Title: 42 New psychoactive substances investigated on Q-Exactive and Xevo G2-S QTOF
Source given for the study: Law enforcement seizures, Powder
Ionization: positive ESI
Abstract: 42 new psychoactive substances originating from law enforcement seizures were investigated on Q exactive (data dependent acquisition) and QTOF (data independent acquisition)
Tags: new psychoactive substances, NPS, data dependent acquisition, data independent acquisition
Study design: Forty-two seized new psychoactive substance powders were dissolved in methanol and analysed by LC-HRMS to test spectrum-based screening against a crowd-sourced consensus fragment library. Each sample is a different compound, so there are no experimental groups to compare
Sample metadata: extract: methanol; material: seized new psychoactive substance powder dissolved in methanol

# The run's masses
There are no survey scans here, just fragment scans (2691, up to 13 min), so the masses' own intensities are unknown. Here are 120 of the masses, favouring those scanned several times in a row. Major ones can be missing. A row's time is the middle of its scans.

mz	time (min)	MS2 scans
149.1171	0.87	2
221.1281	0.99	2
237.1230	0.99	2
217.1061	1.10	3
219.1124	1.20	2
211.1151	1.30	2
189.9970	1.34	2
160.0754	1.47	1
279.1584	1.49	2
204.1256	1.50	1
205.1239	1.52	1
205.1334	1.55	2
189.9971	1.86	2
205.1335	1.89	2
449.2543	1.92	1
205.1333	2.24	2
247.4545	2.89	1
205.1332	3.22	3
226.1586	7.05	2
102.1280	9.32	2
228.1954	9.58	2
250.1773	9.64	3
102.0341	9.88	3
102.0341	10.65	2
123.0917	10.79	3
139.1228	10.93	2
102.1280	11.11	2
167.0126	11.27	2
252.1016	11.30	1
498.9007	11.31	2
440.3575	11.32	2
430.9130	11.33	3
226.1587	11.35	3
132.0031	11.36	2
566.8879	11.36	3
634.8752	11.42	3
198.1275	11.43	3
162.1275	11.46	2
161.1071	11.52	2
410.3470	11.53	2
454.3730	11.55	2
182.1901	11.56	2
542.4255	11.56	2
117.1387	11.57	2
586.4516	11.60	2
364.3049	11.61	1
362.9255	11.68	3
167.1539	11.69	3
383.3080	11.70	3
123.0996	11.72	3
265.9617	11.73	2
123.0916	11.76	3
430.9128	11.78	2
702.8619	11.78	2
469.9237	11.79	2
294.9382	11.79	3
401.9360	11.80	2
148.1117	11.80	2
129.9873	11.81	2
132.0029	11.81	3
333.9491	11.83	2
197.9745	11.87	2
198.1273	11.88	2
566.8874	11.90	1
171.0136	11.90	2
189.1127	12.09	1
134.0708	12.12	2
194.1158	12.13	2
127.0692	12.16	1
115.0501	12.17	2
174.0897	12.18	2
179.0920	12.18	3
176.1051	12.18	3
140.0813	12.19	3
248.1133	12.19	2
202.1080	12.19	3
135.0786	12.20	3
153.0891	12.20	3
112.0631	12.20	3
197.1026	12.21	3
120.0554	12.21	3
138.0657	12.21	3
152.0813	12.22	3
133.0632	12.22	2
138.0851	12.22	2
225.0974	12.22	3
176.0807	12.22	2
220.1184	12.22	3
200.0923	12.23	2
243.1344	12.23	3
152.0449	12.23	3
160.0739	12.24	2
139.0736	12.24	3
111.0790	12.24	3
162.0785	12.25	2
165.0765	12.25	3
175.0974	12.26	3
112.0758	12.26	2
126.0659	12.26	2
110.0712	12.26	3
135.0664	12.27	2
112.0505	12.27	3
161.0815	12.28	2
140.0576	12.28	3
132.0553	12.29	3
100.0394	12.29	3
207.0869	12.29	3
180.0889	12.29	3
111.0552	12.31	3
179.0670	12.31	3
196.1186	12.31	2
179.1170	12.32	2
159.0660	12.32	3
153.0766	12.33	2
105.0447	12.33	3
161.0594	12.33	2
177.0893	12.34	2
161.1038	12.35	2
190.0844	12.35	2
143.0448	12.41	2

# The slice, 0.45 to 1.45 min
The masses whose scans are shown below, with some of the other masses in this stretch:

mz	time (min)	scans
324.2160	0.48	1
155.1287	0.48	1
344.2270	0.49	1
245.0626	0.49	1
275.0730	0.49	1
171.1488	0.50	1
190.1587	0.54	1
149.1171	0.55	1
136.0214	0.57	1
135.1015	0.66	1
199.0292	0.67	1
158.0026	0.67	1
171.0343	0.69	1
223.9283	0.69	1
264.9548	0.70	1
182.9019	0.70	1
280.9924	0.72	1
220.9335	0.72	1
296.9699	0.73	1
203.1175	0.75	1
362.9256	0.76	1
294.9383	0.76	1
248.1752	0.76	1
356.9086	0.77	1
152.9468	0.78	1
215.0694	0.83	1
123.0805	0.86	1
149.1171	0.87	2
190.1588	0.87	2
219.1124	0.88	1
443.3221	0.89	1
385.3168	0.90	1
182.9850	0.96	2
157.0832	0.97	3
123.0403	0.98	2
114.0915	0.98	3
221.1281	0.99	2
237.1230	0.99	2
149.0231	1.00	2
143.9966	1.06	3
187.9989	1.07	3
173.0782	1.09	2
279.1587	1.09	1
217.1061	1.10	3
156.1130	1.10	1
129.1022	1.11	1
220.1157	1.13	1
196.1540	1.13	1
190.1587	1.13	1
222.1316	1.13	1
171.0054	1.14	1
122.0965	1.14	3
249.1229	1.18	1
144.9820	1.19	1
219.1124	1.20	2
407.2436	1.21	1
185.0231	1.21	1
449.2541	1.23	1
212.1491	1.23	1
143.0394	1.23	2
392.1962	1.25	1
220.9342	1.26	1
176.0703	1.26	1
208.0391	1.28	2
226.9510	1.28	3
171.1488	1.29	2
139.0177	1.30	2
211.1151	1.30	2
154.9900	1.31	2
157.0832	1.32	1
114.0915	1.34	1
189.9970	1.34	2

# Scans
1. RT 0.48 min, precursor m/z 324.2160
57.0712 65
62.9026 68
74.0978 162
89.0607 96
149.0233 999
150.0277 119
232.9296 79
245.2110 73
C18H30NO4+; most likely C18H26O4 as [M+NH4]+. No structure assigned. Confidence 0.92. Class: Benzene and substituted derivatives.
Peaks:
- m/z 149.0233 C8H5O3+
- m/z 57.0712 C4H9+

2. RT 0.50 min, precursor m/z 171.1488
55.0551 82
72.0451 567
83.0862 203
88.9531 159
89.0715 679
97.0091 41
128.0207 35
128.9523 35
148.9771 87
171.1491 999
C9H19N2O+; most likely C9H18N2O as [M+H]+. No structure assigned. Confidence 0.91.
Ranked candidates for C9H18N2O [M+H]+:
- 0.49 3-Cyclohexyl-1,1-dimethylurea, CN(C)C(=O)NC1CCCCC1
- 0.51 something else
Peaks:
- m/z 171.1491 C9H19N2O+ (precursor)
- m/z 89.0715 C3H9N2O+ (C6H10 lost)
- m/z 83.0862 C6H11+ (C3H8N2O lost)
- m/z 72.0451 C3H6NO+ (C6H13N lost)
- m/z 55.0551 C4H7+ (C5H12N2O lost)

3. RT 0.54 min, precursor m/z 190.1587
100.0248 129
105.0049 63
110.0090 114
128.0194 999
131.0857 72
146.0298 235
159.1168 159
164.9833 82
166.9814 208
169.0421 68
The ion is C13H20N+. Some main peaks are unassigned, so the spectrum may be mixed.

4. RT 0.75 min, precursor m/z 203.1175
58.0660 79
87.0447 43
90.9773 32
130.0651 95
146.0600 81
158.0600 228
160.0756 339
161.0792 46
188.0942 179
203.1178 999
The ion is C12H15N2O+. Confidence 0.98. Class: Indoles and derivatives.
Peaks:
- m/z 203.1178 C12H15N2O+ (precursor)
- m/z 160.0756 C10H10NO+ (C2H5N lost)
- m/z 158.0600 C10H8NO+ (C2H7N lost)
- m/z 146.0600 C9H8NO+ (C3H7N lost)
- m/z 130.0651 C9H8N+ (C3H7NO lost)
- m/z 58.0660 C3H8N+ (C9H7NO lost)

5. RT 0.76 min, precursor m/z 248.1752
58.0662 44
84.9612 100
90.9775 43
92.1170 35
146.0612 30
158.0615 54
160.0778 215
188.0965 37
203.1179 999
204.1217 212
Precursor loses C2H7N to 203.1179. Tentative formulas, best first: C14H22N3O+, score 0.43.

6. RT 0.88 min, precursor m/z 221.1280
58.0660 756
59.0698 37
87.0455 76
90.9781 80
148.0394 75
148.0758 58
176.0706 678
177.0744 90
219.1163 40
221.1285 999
C12H17N2O2+; most likely C12H16N2O2 as [M+H]+. No structure assigned. Confidence 0.94. Class: Indoles and derivatives.
Ranked candidates for C12H16N2O2 [M+H]+:
- 0.12 3-[2-(dimethylamino)ethyl]-1H-indole-5,7-diol, CN(C)CCc1c[nH]c2c(O)cc(O)cc12
- 0.06 3-[2-(dimethylamino)ethyl]-1H-indole-4,7-diol, CN(C)CCc1c[nH]c2c(O)ccc(O)c12
- 0.82 something else
Peaks:
- m/z 221.1285 C12H17N2O2+ (precursor)
- m/z 176.0706 C10H10NO2+ (C2H7N lost)
- m/z 148.0758 C9H10NO+ (C3H7NO lost)
- m/z 148.0394 C8H6NO2+ (C4H11N lost)
- m/z 87.0455 C4H7O2+ (C8H10N2 lost)
- m/z 58.0660 C3H8N+ (C9H9NO2 lost)

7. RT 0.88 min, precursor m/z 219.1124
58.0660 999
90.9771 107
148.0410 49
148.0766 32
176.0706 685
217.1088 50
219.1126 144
C12H15N2O2+; most likely C12H14N2O2 as [M+H]+. No structure assigned. Confidence 0.83.
Peaks:
- m/z 176.0706 C10H10NO2+ (C2H5N lost)
- m/z 148.0410 C8H6NO2+ (C4H9N lost)
- m/z 58.0660 C3H8N+ (C9H7NO2 lost)

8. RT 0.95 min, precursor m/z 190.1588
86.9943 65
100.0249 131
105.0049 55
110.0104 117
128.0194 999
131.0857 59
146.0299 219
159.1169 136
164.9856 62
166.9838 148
The ion is C13H20N+. Some main peaks are unassigned, so the spectrum may be mixed.

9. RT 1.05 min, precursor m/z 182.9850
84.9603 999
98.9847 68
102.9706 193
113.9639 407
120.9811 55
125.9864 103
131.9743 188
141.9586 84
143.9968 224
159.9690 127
Reads as inorganic or metal-containing ion. Confidence 0.80.

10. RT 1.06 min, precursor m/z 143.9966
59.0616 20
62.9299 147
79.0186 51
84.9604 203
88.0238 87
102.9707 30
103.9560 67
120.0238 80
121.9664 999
Reads as inorganic or metal-containing ion. A better scan would help confirm this. Confidence 0.71.

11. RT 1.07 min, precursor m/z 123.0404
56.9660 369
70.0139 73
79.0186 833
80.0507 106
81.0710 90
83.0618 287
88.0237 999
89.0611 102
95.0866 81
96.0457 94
Unknown.

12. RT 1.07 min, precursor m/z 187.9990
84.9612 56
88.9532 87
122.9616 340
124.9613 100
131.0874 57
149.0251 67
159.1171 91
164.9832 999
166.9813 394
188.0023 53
Reads as inorganic or metal-containing ion. Confidence 0.80.

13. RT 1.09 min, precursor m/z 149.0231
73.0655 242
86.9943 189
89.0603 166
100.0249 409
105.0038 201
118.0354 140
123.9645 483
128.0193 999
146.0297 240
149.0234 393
Tentative composition C8H5O3+. Possibly formed in the source. Some main peaks are unassigned, so the spectrum may be mixed.

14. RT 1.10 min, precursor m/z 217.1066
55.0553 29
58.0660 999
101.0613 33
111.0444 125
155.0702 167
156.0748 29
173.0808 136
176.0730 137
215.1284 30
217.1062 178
The ion is C10H17O5+. A better scan would help confirm this. Some main peaks are unassigned, so the spectrum may be mixed.

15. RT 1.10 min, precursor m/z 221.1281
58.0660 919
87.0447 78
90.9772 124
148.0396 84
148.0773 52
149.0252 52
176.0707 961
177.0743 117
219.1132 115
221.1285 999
C12H17N2O2+; most likely C12H16N2O2 as [M+H]+. No structure assigned. Confidence 0.94. Class: Indoles and derivatives.
Ranked candidates for C12H16N2O2 [M+H]+:
- 0.12 3-[2-(dimethylamino)ethyl]-1H-indole-5,7-diol, CN(C)CCc1c[nH]c2c(O)cc(O)cc12
- 0.06 3-[2-(dimethylamino)ethyl]-1H-indole-4,7-diol, CN(C)CCc1c[nH]c2c(O)ccc(O)c12
- 0.82 something else
Peaks:
- m/z 221.1285 C12H17N2O2+ (precursor)
- m/z 176.0707 C10H10NO2+ (C2H7N lost)
- m/z 148.0773 C9H10NO+ (C3H7NO lost)
- m/z 148.0396 C8H6NO2+ (C4H11N lost)
- m/z 87.0447 C4H7O2+ (C8H10N2 lost)
- m/z 58.0660 C3H8N+ (C9H9NO2 lost)

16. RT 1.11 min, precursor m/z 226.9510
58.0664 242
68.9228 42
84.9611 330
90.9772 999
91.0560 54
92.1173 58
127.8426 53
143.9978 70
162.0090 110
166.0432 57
Reads as salt cluster ion. Confidence 0.80.

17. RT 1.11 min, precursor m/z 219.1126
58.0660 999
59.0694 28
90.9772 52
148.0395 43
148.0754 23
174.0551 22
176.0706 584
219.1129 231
C12H15N2O2+; most likely C12H14N2O2 as [M+H]+. No structure assigned. Confidence 0.83.
Peaks:
- m/z 219.1129 C12H15N2O2+ (precursor)
- m/z 176.0706 C10H10NO2+ (C2H5N lost)
- m/z 148.0395 C8H6NO2+ (C4H9N lost)
- m/z 58.0660 C3H8N+ (C9H7NO2 lost)

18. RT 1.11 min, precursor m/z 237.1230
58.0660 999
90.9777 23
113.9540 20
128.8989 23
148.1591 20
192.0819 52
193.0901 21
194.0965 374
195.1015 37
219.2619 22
Tentative composition C12H17N2O3+. This ion alone may not settle the call. Confidence 0.80.
Peaks:
- m/z 58.0660 C3H8N+ (C9H9NO3 lost)

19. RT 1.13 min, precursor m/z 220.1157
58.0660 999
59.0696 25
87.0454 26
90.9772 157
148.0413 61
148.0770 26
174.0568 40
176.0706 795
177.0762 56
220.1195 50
C12H15N2O2+; most likely C12H14N2O2 as [M+H]+. No structure assigned. What was isolated is the M+1 isotope of that ion. Confidence 0.78.

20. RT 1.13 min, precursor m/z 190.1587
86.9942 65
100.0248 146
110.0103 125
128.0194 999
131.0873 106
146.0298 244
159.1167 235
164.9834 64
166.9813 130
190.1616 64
The ion is C13H20N+. Some main peaks are unassigned, so the spectrum may be mixed.

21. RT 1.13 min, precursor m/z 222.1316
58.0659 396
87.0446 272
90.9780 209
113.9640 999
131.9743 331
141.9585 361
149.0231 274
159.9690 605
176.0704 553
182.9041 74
The ion is C12H17N2O2+. What was isolated is the M+1 isotope of that ion.

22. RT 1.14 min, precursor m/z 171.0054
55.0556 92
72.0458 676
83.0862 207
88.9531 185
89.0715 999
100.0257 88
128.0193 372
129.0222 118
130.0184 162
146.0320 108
No confident match or formula.

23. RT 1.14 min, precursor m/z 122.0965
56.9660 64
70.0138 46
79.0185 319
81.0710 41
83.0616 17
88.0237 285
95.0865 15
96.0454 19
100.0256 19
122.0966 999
The ion is C8H12N+. A better scan would help confirm this.

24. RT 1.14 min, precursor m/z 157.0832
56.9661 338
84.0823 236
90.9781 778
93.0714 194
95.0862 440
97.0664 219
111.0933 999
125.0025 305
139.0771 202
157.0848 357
No confident match or formula.

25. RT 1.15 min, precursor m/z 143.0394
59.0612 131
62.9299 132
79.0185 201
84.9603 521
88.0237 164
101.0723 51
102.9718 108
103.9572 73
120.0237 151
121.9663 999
Not annotated.

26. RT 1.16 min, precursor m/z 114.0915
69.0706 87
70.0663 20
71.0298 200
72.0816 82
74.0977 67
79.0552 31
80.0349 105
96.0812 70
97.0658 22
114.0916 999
C6H12NO+; most likely C6H11NO as [M+H]+. No structure assigned. Confidence 0.97.
Ranked candidates for C6H11NO [M+H]+:
- 0.39 Caprolactam, OC1=NCCCCC1
- 0.03 azepan-4-one, O=C1CCCNCC1
- 0.03 2-Acetylpyrrolidine, CC(=O)C1CCCN1
- 0.55 something else
Peaks:
- m/z 114.0916 C6H12NO+ (precursor)
- m/z 97.0658 C6H9O+ (NH3 lost)
- m/z 96.0812 C6H10N+ (H2O lost)
- m/z 79.0552 C6H7+ (H2O + NH3 lost)
- m/z 72.0816 C4H10N+ (C2H2O lost)
- m/z 70.0663 C4H8N+ (C2H4O lost)
- m/z 69.0706 C5H9+ (CH3NO lost)

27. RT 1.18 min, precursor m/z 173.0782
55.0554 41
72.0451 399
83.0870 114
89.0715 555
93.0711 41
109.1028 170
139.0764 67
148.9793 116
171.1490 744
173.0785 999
Tentative composition C6H14NaO4+. This spectrum alone may not be enough to confirm it. Some main peaks are unassigned, so the spectrum may be mixed.

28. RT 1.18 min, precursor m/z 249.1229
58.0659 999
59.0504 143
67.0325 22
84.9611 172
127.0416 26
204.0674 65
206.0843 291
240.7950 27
Tentative formulas, best first: C13H17N2O3+, score 0.55. If right, neutral C13H16N2O3, [M+H]+. Assuming C13H17N2O3+: peaks explained: 204.0674 C11H10NO3+, 59.0504 C3H7O+, 58.0659 C3H8N+.

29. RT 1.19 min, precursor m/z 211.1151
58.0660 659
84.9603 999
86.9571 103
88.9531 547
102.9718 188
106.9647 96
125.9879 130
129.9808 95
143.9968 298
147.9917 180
No confident match or formula.

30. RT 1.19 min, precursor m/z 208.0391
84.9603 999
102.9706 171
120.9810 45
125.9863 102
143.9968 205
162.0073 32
Probably not a sample metabolite as such: calcium adduct ion, CaC7H10N3O2+. Confidence 0.80.

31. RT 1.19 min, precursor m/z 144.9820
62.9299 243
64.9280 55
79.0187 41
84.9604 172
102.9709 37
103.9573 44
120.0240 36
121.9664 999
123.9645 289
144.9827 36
Reads as inorganic or metal-containing ion. Confidence 0.80.

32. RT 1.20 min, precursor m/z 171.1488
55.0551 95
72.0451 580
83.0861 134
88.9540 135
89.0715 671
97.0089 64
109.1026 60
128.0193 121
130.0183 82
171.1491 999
C9H19N2O+; most likely C9H18N2O as [M+H]+. No structure assigned. Confidence 0.89.
Ranked candidates for C9H18N2O [M+H]+:
- 0.48 3-Cyclohexyl-1,1-dimethylurea, CN(C)C(=O)NC1CCCCC1
- 0.52 something else
Peaks:
- m/z 171.1491 C9H19N2O+ (precursor)
- m/z 109.1026 C8H13+ (CH6N2O lost)
- m/z 89.0715 C3H9N2O+ (C6H10 lost)
- m/z 83.0861 C6H11+ (C3H8N2O lost)
- m/z 72.0451 C3H6NO+ (C6H13N lost)
- m/z 55.0551 C4H7+ (C5H12N2O lost)

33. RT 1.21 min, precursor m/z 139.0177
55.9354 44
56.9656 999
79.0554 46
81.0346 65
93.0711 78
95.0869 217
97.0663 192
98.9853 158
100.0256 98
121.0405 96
Probably not a sample metabolite as such: calcium adduct ion, CaC4H7N2O+. A better scan would help confirm this. Confidence 0.77.

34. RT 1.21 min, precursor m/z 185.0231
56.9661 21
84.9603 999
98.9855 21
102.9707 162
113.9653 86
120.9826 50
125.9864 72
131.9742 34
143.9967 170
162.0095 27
Probably not a sample metabolite as such: calcium adduct ion, CaC6H8N3Na+. Confidence 0.73.

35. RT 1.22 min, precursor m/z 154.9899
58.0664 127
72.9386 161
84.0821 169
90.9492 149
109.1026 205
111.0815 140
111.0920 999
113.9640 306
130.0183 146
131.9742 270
Unknown.

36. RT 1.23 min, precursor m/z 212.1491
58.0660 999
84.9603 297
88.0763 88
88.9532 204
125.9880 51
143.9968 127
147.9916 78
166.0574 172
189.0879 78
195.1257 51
Tentative composition C8H22NO5+. Confidence 0.90.
Peaks:
- m/z 88.0763 C4H10NO+
- m/z 58.0660 C3H8N+

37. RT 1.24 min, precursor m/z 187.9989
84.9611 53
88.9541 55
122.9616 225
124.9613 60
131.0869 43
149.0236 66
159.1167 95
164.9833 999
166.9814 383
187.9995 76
Reads as inorganic or metal-containing ion. Confidence 0.80.

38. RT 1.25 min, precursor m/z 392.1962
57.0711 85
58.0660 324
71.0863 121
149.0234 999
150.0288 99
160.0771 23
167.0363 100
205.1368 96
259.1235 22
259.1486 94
Small ions: 71.0863 C5H11+, 58.0660 C3H8N+, 57.0711 C4H9+.

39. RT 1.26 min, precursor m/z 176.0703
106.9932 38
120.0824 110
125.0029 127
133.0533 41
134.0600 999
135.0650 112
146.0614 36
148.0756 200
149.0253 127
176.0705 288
Likely 5-Hydroxyindoleacetaldehyde, O=CCc1c[nH]c2ccc(O)cc12 (C10H9NO2, [M+H]+). Confidence 0.74. Class: Indoles and derivatives.
Ranked candidates for C10H9NO2 [M+H]+:
- 0.74 5-Hydroxyindoleacetaldehyde, O=CCc1c[nH]c2ccc(O)cc12
- 0.26 something else
Peaks:
- m/z 176.0705 C10H10NO2+ (precursor)
- m/z 148.0756 C9H10NO+ (CO lost)
- m/z 134.0600 C8H8NO+ (C2H2O lost)
- m/z 120.0824 C8H10N+ (C2O2 lost)

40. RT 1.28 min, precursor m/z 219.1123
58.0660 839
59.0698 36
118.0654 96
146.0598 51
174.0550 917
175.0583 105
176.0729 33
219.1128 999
C12H15N2O2+; most likely C12H14N2O2 as [M+H]+. No structure assigned. Confidence 0.87.
Peaks:
- m/z 174.0550 C10H8NO2+ (C2H7N lost)
- m/z 146.0598 C9H8NO+ (C3H7NO lost)
- m/z 118.0654 C8H8N+ (C4H7NO2 lost)
- m/z 58.0660 C3H8N+ (C9H7NO2 lost)

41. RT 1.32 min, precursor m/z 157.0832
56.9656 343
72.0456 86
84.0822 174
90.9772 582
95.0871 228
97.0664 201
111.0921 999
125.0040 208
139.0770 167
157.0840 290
Small ions: 111.0921 C6H11N2+.

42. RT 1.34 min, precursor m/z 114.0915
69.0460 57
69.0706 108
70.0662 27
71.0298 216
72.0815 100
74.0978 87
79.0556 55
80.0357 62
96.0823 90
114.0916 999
C6H12NO+; most likely C6H11NO as [M+H]+. No structure assigned. Confidence 0.97.
Ranked candidates for C6H11NO [M+H]+:
- 0.39 Caprolactam, OC1=NCCCCC1
- 0.03 azepan-4-one, O=C1CCCNCC1
- 0.03 2-Acetylpyrrolidine, CC(=O)C1CCCN1
- 0.55 something else
Peaks:
- m/z 114.0916 C6H12NO+ (precursor)
- m/z 96.0823 C6H10N+ (H2O lost)
- m/z 79.0556 C6H7+ (H2O + NH3 lost)
- m/z 72.0815 C4H10N+ (C2H2O lost)
- m/z 70.0662 C4H8N+ (C2H4O lost)
- m/z 69.0706 C5H9+ (CH3NO lost)

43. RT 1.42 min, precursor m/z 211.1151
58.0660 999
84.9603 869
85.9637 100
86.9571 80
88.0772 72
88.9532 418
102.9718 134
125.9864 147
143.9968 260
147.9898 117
Unknown.

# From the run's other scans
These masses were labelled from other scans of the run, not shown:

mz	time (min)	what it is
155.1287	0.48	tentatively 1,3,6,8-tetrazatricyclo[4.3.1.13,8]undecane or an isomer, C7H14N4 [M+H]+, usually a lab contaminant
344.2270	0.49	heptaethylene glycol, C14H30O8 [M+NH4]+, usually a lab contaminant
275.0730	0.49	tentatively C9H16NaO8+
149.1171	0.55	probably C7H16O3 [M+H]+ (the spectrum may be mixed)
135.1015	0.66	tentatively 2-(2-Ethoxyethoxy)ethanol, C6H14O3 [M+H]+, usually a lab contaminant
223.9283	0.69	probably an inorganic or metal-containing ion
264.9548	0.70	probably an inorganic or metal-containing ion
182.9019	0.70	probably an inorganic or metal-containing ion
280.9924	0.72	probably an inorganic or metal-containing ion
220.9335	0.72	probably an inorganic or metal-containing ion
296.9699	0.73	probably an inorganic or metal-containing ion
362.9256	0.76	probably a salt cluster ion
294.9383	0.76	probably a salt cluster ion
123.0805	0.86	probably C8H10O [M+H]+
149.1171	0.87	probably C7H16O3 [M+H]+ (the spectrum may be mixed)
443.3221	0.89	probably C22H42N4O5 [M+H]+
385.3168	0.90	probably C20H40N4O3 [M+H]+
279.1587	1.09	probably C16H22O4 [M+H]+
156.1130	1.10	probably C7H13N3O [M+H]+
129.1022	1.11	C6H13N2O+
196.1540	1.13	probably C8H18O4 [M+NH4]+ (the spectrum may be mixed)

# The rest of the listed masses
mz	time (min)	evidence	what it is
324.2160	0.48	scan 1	probably C18H26O4 [M+NH4]+
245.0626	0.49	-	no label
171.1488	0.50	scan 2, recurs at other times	probably C9H18N2O [M+H]+ (perhaps background, or a peak's tail)
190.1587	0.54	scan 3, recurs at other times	probably C13H20N+ (the spectrum may be mixed) (perhaps background, or a peak's tail)
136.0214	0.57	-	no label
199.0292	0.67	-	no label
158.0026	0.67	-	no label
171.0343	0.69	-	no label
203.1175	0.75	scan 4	C12H15N2O+
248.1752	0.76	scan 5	no label
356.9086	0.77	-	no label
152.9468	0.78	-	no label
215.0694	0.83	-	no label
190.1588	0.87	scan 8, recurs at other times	probably C13H20N+ (the spectrum may be mixed) (perhaps background, or a peak's tail)
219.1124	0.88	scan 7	probably C12H14N2O2 [M+H]+
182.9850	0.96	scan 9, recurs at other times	probably an inorganic or metal-containing ion (perhaps background, or a peak's tail)
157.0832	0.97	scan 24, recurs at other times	no label (perhaps background, or a peak's tail)
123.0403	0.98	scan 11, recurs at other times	no label (perhaps background, or a peak's tail)
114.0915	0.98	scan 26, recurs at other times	probably C6H11NO [M+H]+ (perhaps background, or a peak's tail)
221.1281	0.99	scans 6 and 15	probably C12H16N2O2 [M+H]+
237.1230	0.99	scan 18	tentatively C12H17N2O3+
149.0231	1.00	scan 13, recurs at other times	tentatively C8H5O3+ (the spectrum may be mixed) (perhaps background, or a peak's tail)
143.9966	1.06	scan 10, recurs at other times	probably an inorganic or metal-containing ion (perhaps background, or a peak's tail)
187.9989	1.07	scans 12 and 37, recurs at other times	probably an inorganic or metal-containing ion (perhaps background, or a peak's tail)
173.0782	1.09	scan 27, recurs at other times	tentatively C6H14NaO4+ (the spectrum may be mixed) (perhaps background, or a peak's tail)
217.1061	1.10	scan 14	probably C10H17O5+ (the spectrum may be mixed)
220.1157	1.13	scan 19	perhaps an isotope peak of C12H15N2O2+
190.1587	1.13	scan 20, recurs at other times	probably C13H20N+ (the spectrum may be mixed) (perhaps background, or a peak's tail)
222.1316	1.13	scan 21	perhaps an isotope peak of C12H17N2O2+
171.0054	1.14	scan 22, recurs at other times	no label (perhaps background, or a peak's tail)
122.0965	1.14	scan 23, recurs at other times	probably C8H12N+ (perhaps background, or a peak's tail)
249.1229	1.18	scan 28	no label
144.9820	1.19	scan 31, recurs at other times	probably an inorganic or metal-containing ion (perhaps background, or a peak's tail)
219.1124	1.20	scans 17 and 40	probably C12H14N2O2 [M+H]+
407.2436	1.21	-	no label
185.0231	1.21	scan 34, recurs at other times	probably a calcium adduct ion (perhaps background, or a peak's tail)
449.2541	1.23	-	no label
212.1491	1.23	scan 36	tentatively C8H22NO5+
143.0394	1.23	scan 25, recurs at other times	no label (perhaps background, or a peak's tail)
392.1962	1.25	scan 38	no label
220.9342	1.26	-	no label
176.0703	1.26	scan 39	likely 5-Hydroxyindoleacetaldehyde, C10H9NO2 [M+H]+
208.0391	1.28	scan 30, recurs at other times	probably a calcium adduct ion (perhaps background, or a peak's tail)
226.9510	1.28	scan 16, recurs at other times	probably a salt cluster ion (perhaps background, or a peak's tail)
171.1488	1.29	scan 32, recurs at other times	probably C9H18N2O [M+H]+ (perhaps background, or a peak's tail)
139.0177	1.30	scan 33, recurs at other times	probably a calcium adduct ion (perhaps background, or a peak's tail)
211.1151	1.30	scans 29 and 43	no label
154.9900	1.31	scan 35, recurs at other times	no label (perhaps background, or a peak's tail)
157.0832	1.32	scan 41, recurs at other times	no label (perhaps background, or a peak's tail)
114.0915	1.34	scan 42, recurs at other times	probably C6H11NO [M+H]+ (perhaps background, or a peak's tail)
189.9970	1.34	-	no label